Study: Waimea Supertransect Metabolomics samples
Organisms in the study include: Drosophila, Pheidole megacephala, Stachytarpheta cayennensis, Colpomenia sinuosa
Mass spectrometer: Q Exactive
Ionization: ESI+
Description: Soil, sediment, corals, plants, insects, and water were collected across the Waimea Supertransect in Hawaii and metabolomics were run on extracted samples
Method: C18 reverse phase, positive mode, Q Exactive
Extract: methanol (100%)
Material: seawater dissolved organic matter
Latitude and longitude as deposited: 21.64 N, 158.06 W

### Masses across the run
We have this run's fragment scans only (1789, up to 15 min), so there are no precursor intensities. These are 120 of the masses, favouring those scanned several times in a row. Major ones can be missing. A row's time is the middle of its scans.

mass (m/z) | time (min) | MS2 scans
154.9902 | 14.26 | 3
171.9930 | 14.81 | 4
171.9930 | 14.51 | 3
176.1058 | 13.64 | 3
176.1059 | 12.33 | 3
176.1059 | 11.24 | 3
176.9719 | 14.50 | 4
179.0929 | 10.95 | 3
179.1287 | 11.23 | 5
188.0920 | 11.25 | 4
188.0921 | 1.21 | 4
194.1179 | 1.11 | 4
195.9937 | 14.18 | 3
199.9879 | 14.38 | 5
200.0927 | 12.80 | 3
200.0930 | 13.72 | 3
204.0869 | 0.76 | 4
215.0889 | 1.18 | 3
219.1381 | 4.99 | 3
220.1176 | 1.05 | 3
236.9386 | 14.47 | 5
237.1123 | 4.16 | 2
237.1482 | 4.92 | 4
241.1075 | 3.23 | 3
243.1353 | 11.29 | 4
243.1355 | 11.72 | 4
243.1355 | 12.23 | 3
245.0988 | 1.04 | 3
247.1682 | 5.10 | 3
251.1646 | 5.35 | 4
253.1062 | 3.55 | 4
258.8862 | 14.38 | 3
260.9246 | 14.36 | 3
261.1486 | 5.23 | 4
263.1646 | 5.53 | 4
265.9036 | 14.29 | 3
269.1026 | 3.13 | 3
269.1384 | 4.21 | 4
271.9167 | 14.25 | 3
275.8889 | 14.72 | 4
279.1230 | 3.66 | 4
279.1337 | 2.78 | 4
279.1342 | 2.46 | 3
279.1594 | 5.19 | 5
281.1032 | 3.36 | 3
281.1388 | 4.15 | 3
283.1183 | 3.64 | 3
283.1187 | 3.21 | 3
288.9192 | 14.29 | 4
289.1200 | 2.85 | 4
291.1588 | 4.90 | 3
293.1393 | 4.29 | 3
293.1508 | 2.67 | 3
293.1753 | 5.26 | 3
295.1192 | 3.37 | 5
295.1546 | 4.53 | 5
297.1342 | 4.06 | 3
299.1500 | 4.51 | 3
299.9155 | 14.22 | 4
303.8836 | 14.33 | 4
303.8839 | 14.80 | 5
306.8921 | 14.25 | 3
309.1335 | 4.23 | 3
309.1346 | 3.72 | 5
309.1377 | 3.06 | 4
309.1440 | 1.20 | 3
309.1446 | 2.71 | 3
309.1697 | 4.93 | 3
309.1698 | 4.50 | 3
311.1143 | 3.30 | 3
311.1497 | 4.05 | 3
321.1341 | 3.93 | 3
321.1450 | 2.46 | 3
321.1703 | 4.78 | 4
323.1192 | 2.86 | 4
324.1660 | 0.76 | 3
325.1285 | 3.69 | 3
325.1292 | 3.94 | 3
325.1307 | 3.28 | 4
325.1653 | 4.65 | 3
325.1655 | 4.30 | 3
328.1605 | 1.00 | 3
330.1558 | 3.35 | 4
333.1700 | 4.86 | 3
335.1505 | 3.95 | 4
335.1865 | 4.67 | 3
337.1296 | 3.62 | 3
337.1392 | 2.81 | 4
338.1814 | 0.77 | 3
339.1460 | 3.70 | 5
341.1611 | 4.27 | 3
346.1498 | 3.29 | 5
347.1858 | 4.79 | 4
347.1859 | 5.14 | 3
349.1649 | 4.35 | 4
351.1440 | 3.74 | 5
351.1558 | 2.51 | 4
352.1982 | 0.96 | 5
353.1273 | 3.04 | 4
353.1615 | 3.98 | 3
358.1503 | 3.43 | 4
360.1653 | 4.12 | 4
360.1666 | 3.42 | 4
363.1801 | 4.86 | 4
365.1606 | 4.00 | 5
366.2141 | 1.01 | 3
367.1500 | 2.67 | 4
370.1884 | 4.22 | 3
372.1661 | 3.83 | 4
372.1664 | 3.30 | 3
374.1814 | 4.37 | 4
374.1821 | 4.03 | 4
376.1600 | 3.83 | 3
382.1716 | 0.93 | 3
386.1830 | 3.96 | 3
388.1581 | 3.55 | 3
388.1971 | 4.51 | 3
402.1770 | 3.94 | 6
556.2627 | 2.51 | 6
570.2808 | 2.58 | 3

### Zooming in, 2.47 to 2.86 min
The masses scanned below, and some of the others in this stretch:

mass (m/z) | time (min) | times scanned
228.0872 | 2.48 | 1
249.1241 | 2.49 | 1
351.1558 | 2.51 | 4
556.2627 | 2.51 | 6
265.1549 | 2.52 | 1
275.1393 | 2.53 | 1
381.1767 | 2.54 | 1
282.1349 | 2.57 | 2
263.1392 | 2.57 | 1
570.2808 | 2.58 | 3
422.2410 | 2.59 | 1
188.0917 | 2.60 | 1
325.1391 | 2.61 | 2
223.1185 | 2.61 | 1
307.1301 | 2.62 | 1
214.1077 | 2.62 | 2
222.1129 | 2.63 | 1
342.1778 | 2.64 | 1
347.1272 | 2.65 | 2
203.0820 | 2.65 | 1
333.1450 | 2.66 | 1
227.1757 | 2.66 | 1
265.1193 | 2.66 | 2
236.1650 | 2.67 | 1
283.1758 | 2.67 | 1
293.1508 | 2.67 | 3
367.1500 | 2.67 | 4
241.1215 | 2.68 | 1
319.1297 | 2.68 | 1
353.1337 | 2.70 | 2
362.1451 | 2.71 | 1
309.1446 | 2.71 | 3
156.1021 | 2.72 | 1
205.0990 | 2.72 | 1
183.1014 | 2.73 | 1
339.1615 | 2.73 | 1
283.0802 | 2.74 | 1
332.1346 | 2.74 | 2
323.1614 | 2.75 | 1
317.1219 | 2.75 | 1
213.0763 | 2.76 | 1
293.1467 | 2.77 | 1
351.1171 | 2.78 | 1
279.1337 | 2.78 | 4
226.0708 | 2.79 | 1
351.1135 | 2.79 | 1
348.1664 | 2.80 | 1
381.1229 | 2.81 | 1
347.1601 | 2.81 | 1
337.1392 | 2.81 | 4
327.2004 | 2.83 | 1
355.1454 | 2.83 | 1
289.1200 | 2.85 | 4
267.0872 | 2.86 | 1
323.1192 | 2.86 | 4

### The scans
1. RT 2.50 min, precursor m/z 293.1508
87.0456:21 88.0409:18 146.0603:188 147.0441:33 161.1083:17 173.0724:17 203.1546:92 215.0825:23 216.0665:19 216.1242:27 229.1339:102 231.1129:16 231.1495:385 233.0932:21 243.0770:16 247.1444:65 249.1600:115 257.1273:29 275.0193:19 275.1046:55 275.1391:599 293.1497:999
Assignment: Ion C15H21N2O4+, likely [M+H]+ of C15H20N2O4; structure open.
Assigned peaks: 293.1497: precursor; 275.1391: C15H19N2O3+ (H2O lost); 249.1600: C14H21N2O2+ (CO2 lost); 247.1444: C14H19N2O2+ (CH2O2 lost); 231.1495: C14H19N2O+ (CH2O3 lost); 229.1339: C14H17N2O+ (CH2O2 + H2O lost); 216.1242: C10H18NO4+ (C5H3N lost); 203.1546: C13H19N2+ (C2H2O4 lost); 147.0441: C9H7O2+; 146.0603: C9H8NO+

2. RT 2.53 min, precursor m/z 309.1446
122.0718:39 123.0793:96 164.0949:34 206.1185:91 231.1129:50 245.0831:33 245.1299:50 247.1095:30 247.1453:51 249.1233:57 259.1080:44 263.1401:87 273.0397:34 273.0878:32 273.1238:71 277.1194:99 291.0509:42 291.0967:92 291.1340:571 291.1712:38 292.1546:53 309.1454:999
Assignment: Ion C15H21N2O5+, likely [M+H]+ of C15H20N2O5; structure open.
Assigned peaks: 309.1454: precursor; 291.1340: C15H19N2O4+ (H2O lost); 277.1194: C14H17N2O4+ (CH4O lost); 273.1238: C15H17N2O3+ (2 H2O lost); 263.1401: C14H19N2O3+ (CH2O2 lost); 259.1080: C14H15N2O3+; 249.1233: C13H17N2O3+ (C2H4O2 lost); 247.1453: C14H19N2O2+ (CH2O3 lost); 247.1095: C13H15N2O3+ (C2H6O2 lost); 245.1299: C14H17N2O2+ (CH2O2 + H2O lost); 245.0831: C14H13O4+; 231.1129: C13H15N2O2+ (C2H6O3 lost); 206.1185: C12H16NO2+

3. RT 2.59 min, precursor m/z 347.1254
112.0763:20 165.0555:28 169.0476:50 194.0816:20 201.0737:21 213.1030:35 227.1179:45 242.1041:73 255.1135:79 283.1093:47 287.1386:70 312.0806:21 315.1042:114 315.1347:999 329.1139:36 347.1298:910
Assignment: Tentative formulas, best first: C17H19N2O6+ 0.44. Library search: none.

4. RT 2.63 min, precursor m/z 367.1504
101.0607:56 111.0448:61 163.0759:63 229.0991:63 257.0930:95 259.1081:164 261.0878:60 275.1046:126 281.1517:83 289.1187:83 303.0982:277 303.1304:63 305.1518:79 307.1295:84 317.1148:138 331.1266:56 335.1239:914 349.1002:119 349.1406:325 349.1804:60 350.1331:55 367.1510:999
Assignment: Ion C17H23N2O7+, likely [M+H]+ of C17H22N2O7; structure open.
Assigned peaks: 367.1510: precursor; 349.1406: C17H21N2O6+ (H2O lost); 335.1239: C16H19N2O6+ (CH4O lost); 317.1148: C16H17N2O5+; 307.1295: C15H19N2O5+ (C2H4O2 lost); 305.1518: C16H21N2O4+ (CH2O3 lost); 303.0982: C15H15N2O5+; 289.1187: C15H17N2O4+ (C2H6O3 lost); 281.1517: C14H21N2O4+ (C3H2O3 lost); 275.1046: C14H15N2O4+ (C3H8O3 lost); 261.0878: C13H13N2O4+; 259.1081: C14H15N2O3+; 257.0930: C14H13N2O3+; 229.0991: C13H13N2O2+; 163.0759: C10H11O2+; 111.0448: C6H7O2+; 101.0607: C5H9O2+

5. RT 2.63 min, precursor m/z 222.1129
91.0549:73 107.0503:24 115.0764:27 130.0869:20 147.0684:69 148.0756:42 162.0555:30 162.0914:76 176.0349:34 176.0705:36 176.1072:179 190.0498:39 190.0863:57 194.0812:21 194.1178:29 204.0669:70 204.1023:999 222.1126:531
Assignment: Composition C12H16NO3+; not identified further.
Assigned peaks: 222.1126: precursor; 204.1023: C12H14NO2+ (H2O lost); 190.0863: C11H12NO2+ (CH4O lost); 176.1072: C11H14NO+ (CH2O2 lost); 162.0914: C10H12NO+ (C2H4O2 lost); 148.0756: C9H10NO+ (C3H6O2 lost); 91.0549: C7H7+

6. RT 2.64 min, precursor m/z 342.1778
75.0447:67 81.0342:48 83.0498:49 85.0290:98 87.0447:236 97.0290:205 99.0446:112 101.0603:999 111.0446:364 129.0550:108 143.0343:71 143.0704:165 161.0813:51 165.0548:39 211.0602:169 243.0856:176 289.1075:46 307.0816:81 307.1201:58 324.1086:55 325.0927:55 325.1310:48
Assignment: Ion C13H28NO9+, likely [M+NH4]+ of C13H24O9; structure open. Class: Organooxygen compounds.
Assigned peaks: 211.0602: C10H11O5+; 161.0813: C7H13O4+; 143.0704: C7H11O3+; 143.0343: C6H7O4+; 129.0550: C6H9O3+; 111.0446: C6H7O2+; 101.0603: C5H9O2+; 99.0446: C5H7O2+; 97.0290: C5H5O2+; 87.0447: C4H7O2+; 85.0290: C4H5O2+; 83.0498: C5H7O+; 81.0342: C5H5O+; 75.0447: C3H7O2+

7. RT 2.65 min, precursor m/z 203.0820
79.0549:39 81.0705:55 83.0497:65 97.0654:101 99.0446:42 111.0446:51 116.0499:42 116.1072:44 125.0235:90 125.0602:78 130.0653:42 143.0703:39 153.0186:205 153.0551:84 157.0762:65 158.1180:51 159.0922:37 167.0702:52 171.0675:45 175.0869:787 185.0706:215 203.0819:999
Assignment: Ion C11H11N2O2+, likely [M+H]+ of C11H10N2O2; structure open.
Assigned peaks: 203.0819: precursor; 185.0706: C11H9N2O+ (H2O lost); 175.0869: C10H11N2O+ (CO lost); 159.0922: C10H11N2+ (CO2 lost); 157.0762: C10H9N2+ (CH2O2 lost); 130.0653: C9H8N+ (C2H3NO2 lost); 125.0602: C7H9O2+ (C4H2N2 lost); 116.0499: C8H6N+ (C3H5NO2 lost); 111.0446: C6H7O2+ (C5H4N2 lost); 99.0446: C5H7O2+; 83.0497: C5H7O+; 79.0549: C6H7+

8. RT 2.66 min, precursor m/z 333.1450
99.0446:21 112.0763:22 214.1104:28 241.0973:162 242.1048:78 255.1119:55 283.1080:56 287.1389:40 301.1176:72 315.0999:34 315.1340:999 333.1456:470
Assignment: Composition C17H21N2O5+; not identified further.
Assigned peaks: 333.1456: precursor; 315.1340: C17H19N2O4+ (H2O lost); 301.1176: C16H17N2O4+ (CH4O lost); 283.1080: C16H15N2O3+; 242.1048: C11H16NO5+ (C6H5N lost); 241.0973: C14H13N2O2+ (C3H8O3 lost)

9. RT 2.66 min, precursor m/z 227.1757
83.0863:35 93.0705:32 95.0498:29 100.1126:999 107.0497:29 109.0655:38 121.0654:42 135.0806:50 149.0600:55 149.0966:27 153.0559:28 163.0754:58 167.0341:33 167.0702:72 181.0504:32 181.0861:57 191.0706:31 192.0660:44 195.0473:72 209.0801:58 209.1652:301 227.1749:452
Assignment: Ion C12H23N2O2+, likely [M+H]+ of C12H22N2O2; structure open. A better scan would help confirm this.
Assigned peaks: 227.1749: precursor; 209.1652: C12H21N2O+ (H2O lost); 135.0806: C9H11O+; 121.0654: C8H9O+; 100.1126: C6H14N+

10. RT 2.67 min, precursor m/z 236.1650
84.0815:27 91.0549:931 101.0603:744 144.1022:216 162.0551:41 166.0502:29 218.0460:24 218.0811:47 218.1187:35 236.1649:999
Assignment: Composition C14H22NO2+; not identified further.
Assigned peaks: 236.1649: precursor; 144.1022: C7H14NO2+ (C7H8 lost); 101.0603: C5H9O2+; 91.0549: C7H7+
Structure candidates, most likely first: 0.24 benzyl-(4-methoxy-4-oxobutyl)-dimethylazanium, COC(=O)CCC[N+](C)(C)Cc1ccccc1 as [M]+; 0.05 5-(1-phenylpropan-2-ylamino)pentanoic acid, CC(Cc1ccccc1)NCCCCC(=O)O as [M+H]+; 0.71 other

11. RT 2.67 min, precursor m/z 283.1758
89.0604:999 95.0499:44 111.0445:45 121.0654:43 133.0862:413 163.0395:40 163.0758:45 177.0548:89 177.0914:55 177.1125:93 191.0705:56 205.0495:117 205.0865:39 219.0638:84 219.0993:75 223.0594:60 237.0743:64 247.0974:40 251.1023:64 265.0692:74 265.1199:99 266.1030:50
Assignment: [M+H]+ of C12H26O7; best candidate, uncertain: Hexaethylene glycol, OCCOCCOCCOCCOCCOCCO. Class: Organooxygen compounds.
Assigned peaks: 177.1125: C8H17O4+; 133.0862: C6H13O3+; 121.0654: C8H9O+; 111.0445: C6H7O2+; 95.0499: C6H7O+; 89.0604: C4H9O2+
Structure candidates for C12H26O7 [M+H]+, most likely first: 0.62 Hexaethylene glycol, OCCOCCOCCOCCOCCOCCO; 0.03 COC(COCCOCCOCCOCCO)OC; 0.35 other

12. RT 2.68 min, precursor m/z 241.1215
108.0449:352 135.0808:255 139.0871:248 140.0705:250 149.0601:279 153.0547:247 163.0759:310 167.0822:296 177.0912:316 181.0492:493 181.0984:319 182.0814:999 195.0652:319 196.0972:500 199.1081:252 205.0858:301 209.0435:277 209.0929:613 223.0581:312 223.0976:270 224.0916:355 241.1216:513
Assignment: Ion formula probably C14H18NaO2+. Another ion of the same compound would help confirm this.

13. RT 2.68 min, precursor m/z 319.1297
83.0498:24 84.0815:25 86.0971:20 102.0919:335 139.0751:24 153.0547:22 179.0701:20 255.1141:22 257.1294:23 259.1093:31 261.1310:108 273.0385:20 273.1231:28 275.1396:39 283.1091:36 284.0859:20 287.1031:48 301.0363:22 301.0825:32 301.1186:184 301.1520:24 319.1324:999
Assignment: Ion formula probably C16H19N2O5+. The call may need more than this one scan.
Assigned peaks: 319.1324: precursor; 301.1186: C16H17N2O4+ (H2O lost); 287.1031: C15H15N2O4+ (CH4O lost); 283.1091: C16H15N2O3+ (2 H2O lost); 275.1396: C15H19N2O3+ (CO2 lost); 273.1231: C15H17N2O3+ (CH2O2 lost); 259.1093: C14H15N2O3+ (C2H4O2 lost); 257.1294: C15H17N2O2+ (CH2O3 lost); 255.1141: C15H15N2O2+ (CH2O2 + H2O lost); 179.0701: C10H11O3+; 153.0547: C8H9O3+; 139.0751: C8H11O2+; 102.0919: C5H12NO+; 86.0971: C5H12N+; 84.0815: C5H10N+; 83.0498: C5H7O+

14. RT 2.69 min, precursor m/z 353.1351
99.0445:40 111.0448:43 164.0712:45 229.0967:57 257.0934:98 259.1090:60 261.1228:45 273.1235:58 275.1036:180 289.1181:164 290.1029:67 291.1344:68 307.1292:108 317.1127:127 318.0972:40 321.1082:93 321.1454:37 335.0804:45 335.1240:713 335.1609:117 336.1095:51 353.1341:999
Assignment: Ion C16H21N2O7+, likely [M+H]+ of C16H20N2O7; structure open.
Assigned peaks: 353.1341: precursor; 336.1095: C16H18NO7+ (NH3 lost); 335.1240: C16H19N2O6+ (H2O lost); 321.1082: C15H17N2O6+ (CH4O lost); 318.0972: C16H16NO6+ (H2O + NH3 lost); 317.1127: C16H17N2O5+ (2 H2O lost); 307.1292: C15H19N2O5+ (CH2O2 lost); 291.1344: C15H19N2O4+ (CH2O3 lost); 290.1029: C15H16NO5+ (CH5NO2 lost); 289.1181: C15H17N2O4+ (CH2O2 + H2O lost); 275.1036: C14H15N2O4+ (C2H6O3 lost); 273.1235: C15H17N2O3+ (CH4O4 lost); 259.1090: C14H15N2O3+ (C2H6O4 lost); 257.0934: C14H13N2O3+; 229.0967: C13H13N2O2+; 164.0712: C9H10NO2+; 111.0448: C6H7O2+; 99.0445: C5H7O2+

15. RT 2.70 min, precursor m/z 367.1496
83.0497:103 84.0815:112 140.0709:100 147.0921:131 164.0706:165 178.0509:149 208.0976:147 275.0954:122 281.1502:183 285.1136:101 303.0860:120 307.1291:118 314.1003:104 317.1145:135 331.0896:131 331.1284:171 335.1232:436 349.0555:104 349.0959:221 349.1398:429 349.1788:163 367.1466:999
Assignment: Mass differences fit H2O to 349.1398, CH4O to 335.1232, 2 H2O to 331.1284, C3H2O3 to 281.1502. Low-mass fragments fit 147.0921 C9H11N2+, 84.0815 C5H10N+. No formula scored well. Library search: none.

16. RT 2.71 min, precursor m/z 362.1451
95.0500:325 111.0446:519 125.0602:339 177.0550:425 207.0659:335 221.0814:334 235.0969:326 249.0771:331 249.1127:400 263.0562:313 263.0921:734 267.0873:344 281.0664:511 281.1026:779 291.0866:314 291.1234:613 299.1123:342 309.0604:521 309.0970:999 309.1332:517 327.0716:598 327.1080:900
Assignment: Ion formula probably C15H24NO9+.
Assigned peaks: 327.1080: C15H19O8+ (H2O + NH3 lost); 309.0970: C15H17O7+ (2 H2O + NH3 lost); 299.1123: C14H19O7+ (CH5NO2 lost); 291.0866: C15H15O6+; 281.1026: C14H17O6+; 281.0664: C13H13O7+; 267.0873: C13H15O6+; 263.0921: C14H15O5+; 263.0562: C13H11O6+; 249.1127: C14H17O4+; 249.0771: C13H13O5+; 235.0969: C13H15O4+; 221.0814: C12H13O4+; 177.0550: C10H9O3+; 125.0602: C7H9O2+; 111.0446: C6H7O2+; 95.0500: C6H7O+

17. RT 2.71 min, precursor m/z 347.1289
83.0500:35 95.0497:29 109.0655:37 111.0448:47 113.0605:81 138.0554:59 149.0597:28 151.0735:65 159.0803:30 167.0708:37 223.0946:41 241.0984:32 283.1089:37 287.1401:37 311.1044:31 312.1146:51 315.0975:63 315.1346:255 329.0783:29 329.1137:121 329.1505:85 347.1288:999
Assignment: No formula scored well. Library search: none.

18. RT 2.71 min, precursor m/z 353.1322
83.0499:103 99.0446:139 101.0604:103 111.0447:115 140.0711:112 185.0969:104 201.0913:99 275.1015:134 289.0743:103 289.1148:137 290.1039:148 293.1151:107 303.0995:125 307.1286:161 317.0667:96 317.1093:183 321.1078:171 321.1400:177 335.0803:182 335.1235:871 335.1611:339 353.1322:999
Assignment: Mass differences fit H2O to 335.1235, CH4O to 321.1078, CH2O2 to 307.1286. No formula scored well. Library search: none.

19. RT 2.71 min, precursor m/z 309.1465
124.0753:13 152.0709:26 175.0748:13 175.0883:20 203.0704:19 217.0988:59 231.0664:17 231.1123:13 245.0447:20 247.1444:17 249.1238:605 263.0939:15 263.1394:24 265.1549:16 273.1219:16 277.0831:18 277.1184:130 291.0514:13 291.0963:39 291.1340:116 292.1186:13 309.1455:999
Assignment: Ion C15H21N2O5+, likely [M+H]+ of C15H20N2O5; structure open.
Assigned peaks: 309.1455: precursor; 291.1340: C15H19N2O4+ (H2O lost); 277.1184: C14H17N2O4+ (CH4O lost); 263.1394: C14H19N2O3+ (CH2O2 lost); 249.1238: C13H17N2O3+ (C2H4O2 lost); 217.0988: C12H13N2O2+ (C3H8O3 lost); 152.0709: C8H10NO2+

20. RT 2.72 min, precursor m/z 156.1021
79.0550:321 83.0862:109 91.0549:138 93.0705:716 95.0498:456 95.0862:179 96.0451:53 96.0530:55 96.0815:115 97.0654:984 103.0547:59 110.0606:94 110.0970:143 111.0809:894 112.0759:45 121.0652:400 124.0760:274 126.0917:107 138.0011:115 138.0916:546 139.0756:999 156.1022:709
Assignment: Composition C8H14NO2+; not identified further.
Assigned peaks: 156.1022: precursor; 139.0756: C8H11O2+ (NH3 lost); 138.0916: C8H12NO+ (H2O lost); 126.0917: C7H12NO+ (CH2O lost); 124.0760: C7H10NO+ (CH4O lost); 121.0652: C8H9O+ (H2O + NH3 lost); 112.0759: C6H10NO+ (C2H4O lost); 111.0809: C7H11O+ (CH3NO lost); 110.0970: C7H12N+ (CH2O2 lost); 110.0606: C6H8NO+ (C2H6O lost); 103.0547: C8H7+ (2 H2O + NH3 lost); 97.0654: C6H9O+ (C2H5NO lost); 96.0815: C6H10N+ (C2H4O2 lost); 96.0451: C5H6NO+ (C3H8O lost); 95.0862: C7H11+ (CH3NO2 lost); 95.0498: C6H7O+ (C2H7NO lost); 93.0705: C7H9+ (CH5NO2 lost); 91.0549: C7H7+; 83.0862: C6H11+ (C2H3NO2 lost); 79.0550: C6H7+ (C2H7NO2 lost)

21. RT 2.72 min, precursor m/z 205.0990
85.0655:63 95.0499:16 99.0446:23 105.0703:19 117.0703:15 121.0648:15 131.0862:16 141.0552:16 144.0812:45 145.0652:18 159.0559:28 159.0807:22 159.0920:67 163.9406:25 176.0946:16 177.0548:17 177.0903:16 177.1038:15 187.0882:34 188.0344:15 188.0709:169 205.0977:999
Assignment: Ion C11H13N2O2+, likely [M+H]+ of C11H12N2O2; structure open. A better scan would help confirm this.
Assigned peaks: 205.0977: precursor; 188.0709: C11H10NO2+ (NH3 lost); 187.0882: C11H11N2O+ (H2O lost); 177.1038: C10H13N2O+ (CO lost); 159.0920: C10H11N2+ (CH2O2 lost); 159.0559: C9H7N2O+ (C2H6O lost); 145.0652: C10H9O+ (CH4N2O lost); 144.0812: C10H10N+ (CH3NO2 lost); 131.0862: C10H11+ (CH2N2O2 lost); 121.0648: C8H9O+ (C3H4N2O lost); 117.0703: C9H9+ (C2H4N2O2 lost); 105.0703: C8H9+; 99.0446: C5H7O2+; 95.0499: C6H7O+; 85.0655: C5H9O+
Structure candidates for C11H12N2O2 [M+H]+, most likely first: 0.14 Tryptophan, NC(Cc1c[nH]c2ccccc12)C(=O)O; 0.03 Isotryptophan, NC(Cc1cc2ccccc2[nH]1)C(=O)O; 0.83 other

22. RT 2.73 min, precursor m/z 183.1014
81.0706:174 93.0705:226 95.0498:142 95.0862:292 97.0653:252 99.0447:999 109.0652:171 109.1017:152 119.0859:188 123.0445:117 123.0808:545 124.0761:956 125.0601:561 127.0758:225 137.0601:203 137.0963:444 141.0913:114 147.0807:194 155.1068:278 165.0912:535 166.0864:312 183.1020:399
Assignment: Composition C10H15O3+; not identified further.
Assigned peaks: 183.1020: precursor; 165.0912: C10H13O2+ (H2O lost); 155.1068: C9H15O2+ (CO lost); 147.0807: C10H11O+ (2 H2O lost); 141.0913: C8H13O2+ (C2H2O lost); 137.0963: C9H13O+ (CH2O2 lost); 137.0601: C8H9O2+ (C2H6O lost); 127.0758: C7H11O2+ (C3H4O lost); 125.0601: C7H9O2+ (C3H6O lost); 123.0808: C8H11O+ (C2H4O2 lost); 123.0445: C7H7O2+ (C3H8O lost); 119.0859: C9H11+ (CH2O2 + H2O lost); 109.1017: C8H13+ (C2H2O3 lost); 109.0652: C7H9O+ (C3H6O2 lost); 99.0447: C5H7O2+ (C5H8O lost); 97.0653: C6H9O+ (C4H6O2 lost); 95.0862: C7H11+ (C3H4O3 lost); 95.0498: C6H7O+ (C4H8O2 lost); 93.0705: C7H9+ (C3H6O3 lost); 81.0706: C6H9+

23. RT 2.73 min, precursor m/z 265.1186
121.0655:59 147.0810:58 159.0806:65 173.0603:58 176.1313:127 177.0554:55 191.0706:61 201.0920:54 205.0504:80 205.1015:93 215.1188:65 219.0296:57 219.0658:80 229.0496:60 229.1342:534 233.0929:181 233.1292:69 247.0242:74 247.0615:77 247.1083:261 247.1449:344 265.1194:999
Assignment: Ion formula probably C13H17N2O4+.

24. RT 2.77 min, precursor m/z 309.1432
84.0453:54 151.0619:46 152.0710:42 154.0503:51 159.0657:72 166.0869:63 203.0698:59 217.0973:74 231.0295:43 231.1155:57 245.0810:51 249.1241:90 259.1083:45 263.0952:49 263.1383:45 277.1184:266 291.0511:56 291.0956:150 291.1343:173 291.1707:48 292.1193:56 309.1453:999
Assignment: Ion formula probably C15H21N2O5+. A better scan would help confirm this.
Assigned peaks: 309.1453: precursor; 292.1193: C15H18NO5+ (NH3 lost); 291.1343: C15H19N2O4+ (H2O lost); 277.1184: C14H17N2O4+ (CH4O lost); 259.1083: C14H15N2O3+; 249.1241: C13H17N2O3+ (C2H4O2 lost); 245.0810: C14H13O4+; 231.1155: C13H15N2O2+ (C2H6O3 lost); 217.0973: C12H13N2O2+ (C3H8O3 lost); 203.0698: C12H11O3+; 166.0869: C9H12NO2+; 159.0657: C7H11O4+; 154.0503: C7H8NO3+; 152.0710: C8H10NO2+; 151.0619: C5H11O5+; 84.0453: C4H6NO+

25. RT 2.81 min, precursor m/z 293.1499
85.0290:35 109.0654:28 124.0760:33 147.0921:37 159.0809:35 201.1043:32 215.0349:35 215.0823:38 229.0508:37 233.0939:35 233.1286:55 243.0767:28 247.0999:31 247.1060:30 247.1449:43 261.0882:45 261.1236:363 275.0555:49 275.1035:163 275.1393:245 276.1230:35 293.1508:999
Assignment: Composition C15H21N2O4+; not identified further.
Assigned peaks: 293.1508: precursor; 276.1230: C15H18NO4+ (NH3 lost); 275.1393: C15H19N2O3+ (H2O lost); 261.1236: C14H17N2O3+ (CH4O lost); 247.1449: C14H19N2O2+ (CH2O2 lost); 233.1286: C13H17N2O2+ (C2H4O2 lost); 233.0939: C12H13N2O3+ (C3H8O lost); 215.0823: C12H11N2O2+; 201.1043: C12H13N2O+ (C3H8O3 lost); 159.0809: C11H11O+; 147.0921: C9H11N2+; 124.0760: C7H10NO+; 109.0654: C7H9O+; 85.0290: C4H5O2+

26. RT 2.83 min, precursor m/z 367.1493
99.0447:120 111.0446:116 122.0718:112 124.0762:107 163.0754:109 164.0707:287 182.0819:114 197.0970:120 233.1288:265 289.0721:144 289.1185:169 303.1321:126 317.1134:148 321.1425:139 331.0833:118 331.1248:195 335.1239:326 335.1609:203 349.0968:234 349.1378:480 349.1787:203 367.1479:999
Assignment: Ion C17H23N2O7+, likely [M+H]+ of C17H22N2O7; structure open. A better scan would help confirm this.
Assigned peaks: 367.1479: precursor; 335.1239: C16H19N2O6+ (CH4O lost); 317.1134: C16H17N2O5+; 303.1321: C13H21NO7+•; 289.1185: C15H17N2O4+ (C2H6O3 lost); 289.0721: C15H13O6+; 233.1288: C13H17N2O2+; 197.0970: C14H13O+; 182.0819: C9H12NO3+; 164.0707: C9H10NO2+; 163.0754: C10H11O2+; 124.0762: C7H10NO+; 111.0446: C6H7O2+; 99.0447: C5H7O2+

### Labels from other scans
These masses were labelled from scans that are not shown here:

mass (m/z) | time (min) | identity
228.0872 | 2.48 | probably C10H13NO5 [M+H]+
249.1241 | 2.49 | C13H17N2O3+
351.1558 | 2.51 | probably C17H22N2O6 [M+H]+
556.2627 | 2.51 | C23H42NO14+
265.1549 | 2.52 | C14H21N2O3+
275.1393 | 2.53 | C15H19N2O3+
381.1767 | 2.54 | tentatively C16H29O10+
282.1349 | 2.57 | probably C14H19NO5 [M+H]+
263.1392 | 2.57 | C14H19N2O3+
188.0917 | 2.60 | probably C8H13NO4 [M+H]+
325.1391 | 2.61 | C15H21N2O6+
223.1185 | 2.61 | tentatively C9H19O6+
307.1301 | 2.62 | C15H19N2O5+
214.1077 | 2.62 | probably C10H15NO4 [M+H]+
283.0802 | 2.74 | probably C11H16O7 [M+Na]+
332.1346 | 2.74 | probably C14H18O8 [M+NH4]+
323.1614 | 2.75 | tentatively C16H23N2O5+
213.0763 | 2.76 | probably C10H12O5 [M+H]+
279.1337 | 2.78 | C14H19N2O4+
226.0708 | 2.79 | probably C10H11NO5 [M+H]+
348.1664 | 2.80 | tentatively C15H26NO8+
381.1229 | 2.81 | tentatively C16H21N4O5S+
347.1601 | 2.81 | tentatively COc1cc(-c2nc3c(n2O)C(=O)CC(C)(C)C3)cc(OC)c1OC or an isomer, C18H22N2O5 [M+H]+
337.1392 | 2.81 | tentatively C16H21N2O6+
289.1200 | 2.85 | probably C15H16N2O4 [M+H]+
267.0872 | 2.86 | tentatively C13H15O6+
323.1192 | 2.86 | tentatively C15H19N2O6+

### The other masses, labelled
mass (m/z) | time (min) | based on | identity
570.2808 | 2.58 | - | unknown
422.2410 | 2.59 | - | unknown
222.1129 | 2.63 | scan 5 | C12H16NO3+
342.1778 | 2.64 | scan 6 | probably C13H24O9 [M+NH4]+
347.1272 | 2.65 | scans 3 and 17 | unknown
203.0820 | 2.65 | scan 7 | probably C11H10N2O2 [M+H]+
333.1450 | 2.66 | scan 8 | C17H21N2O5+
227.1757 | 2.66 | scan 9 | probably C12H22N2O2 [M+H]+
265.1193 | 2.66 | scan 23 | tentatively C13H17N2O4+
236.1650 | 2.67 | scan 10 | C14H22NO2+
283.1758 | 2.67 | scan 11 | tentatively Hexaethylene glycol, C12H26O7 [M+H]+, usually a lab contaminant
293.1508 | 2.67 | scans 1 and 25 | probably C15H20N2O4 [M+H]+
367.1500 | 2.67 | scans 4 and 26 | probably C17H22N2O7 [M+H]+
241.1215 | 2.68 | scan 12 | tentatively C14H18NaO2+
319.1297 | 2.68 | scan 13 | tentatively C16H19N2O5+
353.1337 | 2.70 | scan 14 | probably C16H20N2O7 [M+H]+
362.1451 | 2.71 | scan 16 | tentatively C15H24NO9+
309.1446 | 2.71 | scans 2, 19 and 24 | probably C15H20N2O5 [M+H]+
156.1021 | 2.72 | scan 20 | C8H14NO2+
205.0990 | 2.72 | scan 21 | probably C11H12N2O2 [M+H]+
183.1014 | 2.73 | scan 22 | C10H15O3+
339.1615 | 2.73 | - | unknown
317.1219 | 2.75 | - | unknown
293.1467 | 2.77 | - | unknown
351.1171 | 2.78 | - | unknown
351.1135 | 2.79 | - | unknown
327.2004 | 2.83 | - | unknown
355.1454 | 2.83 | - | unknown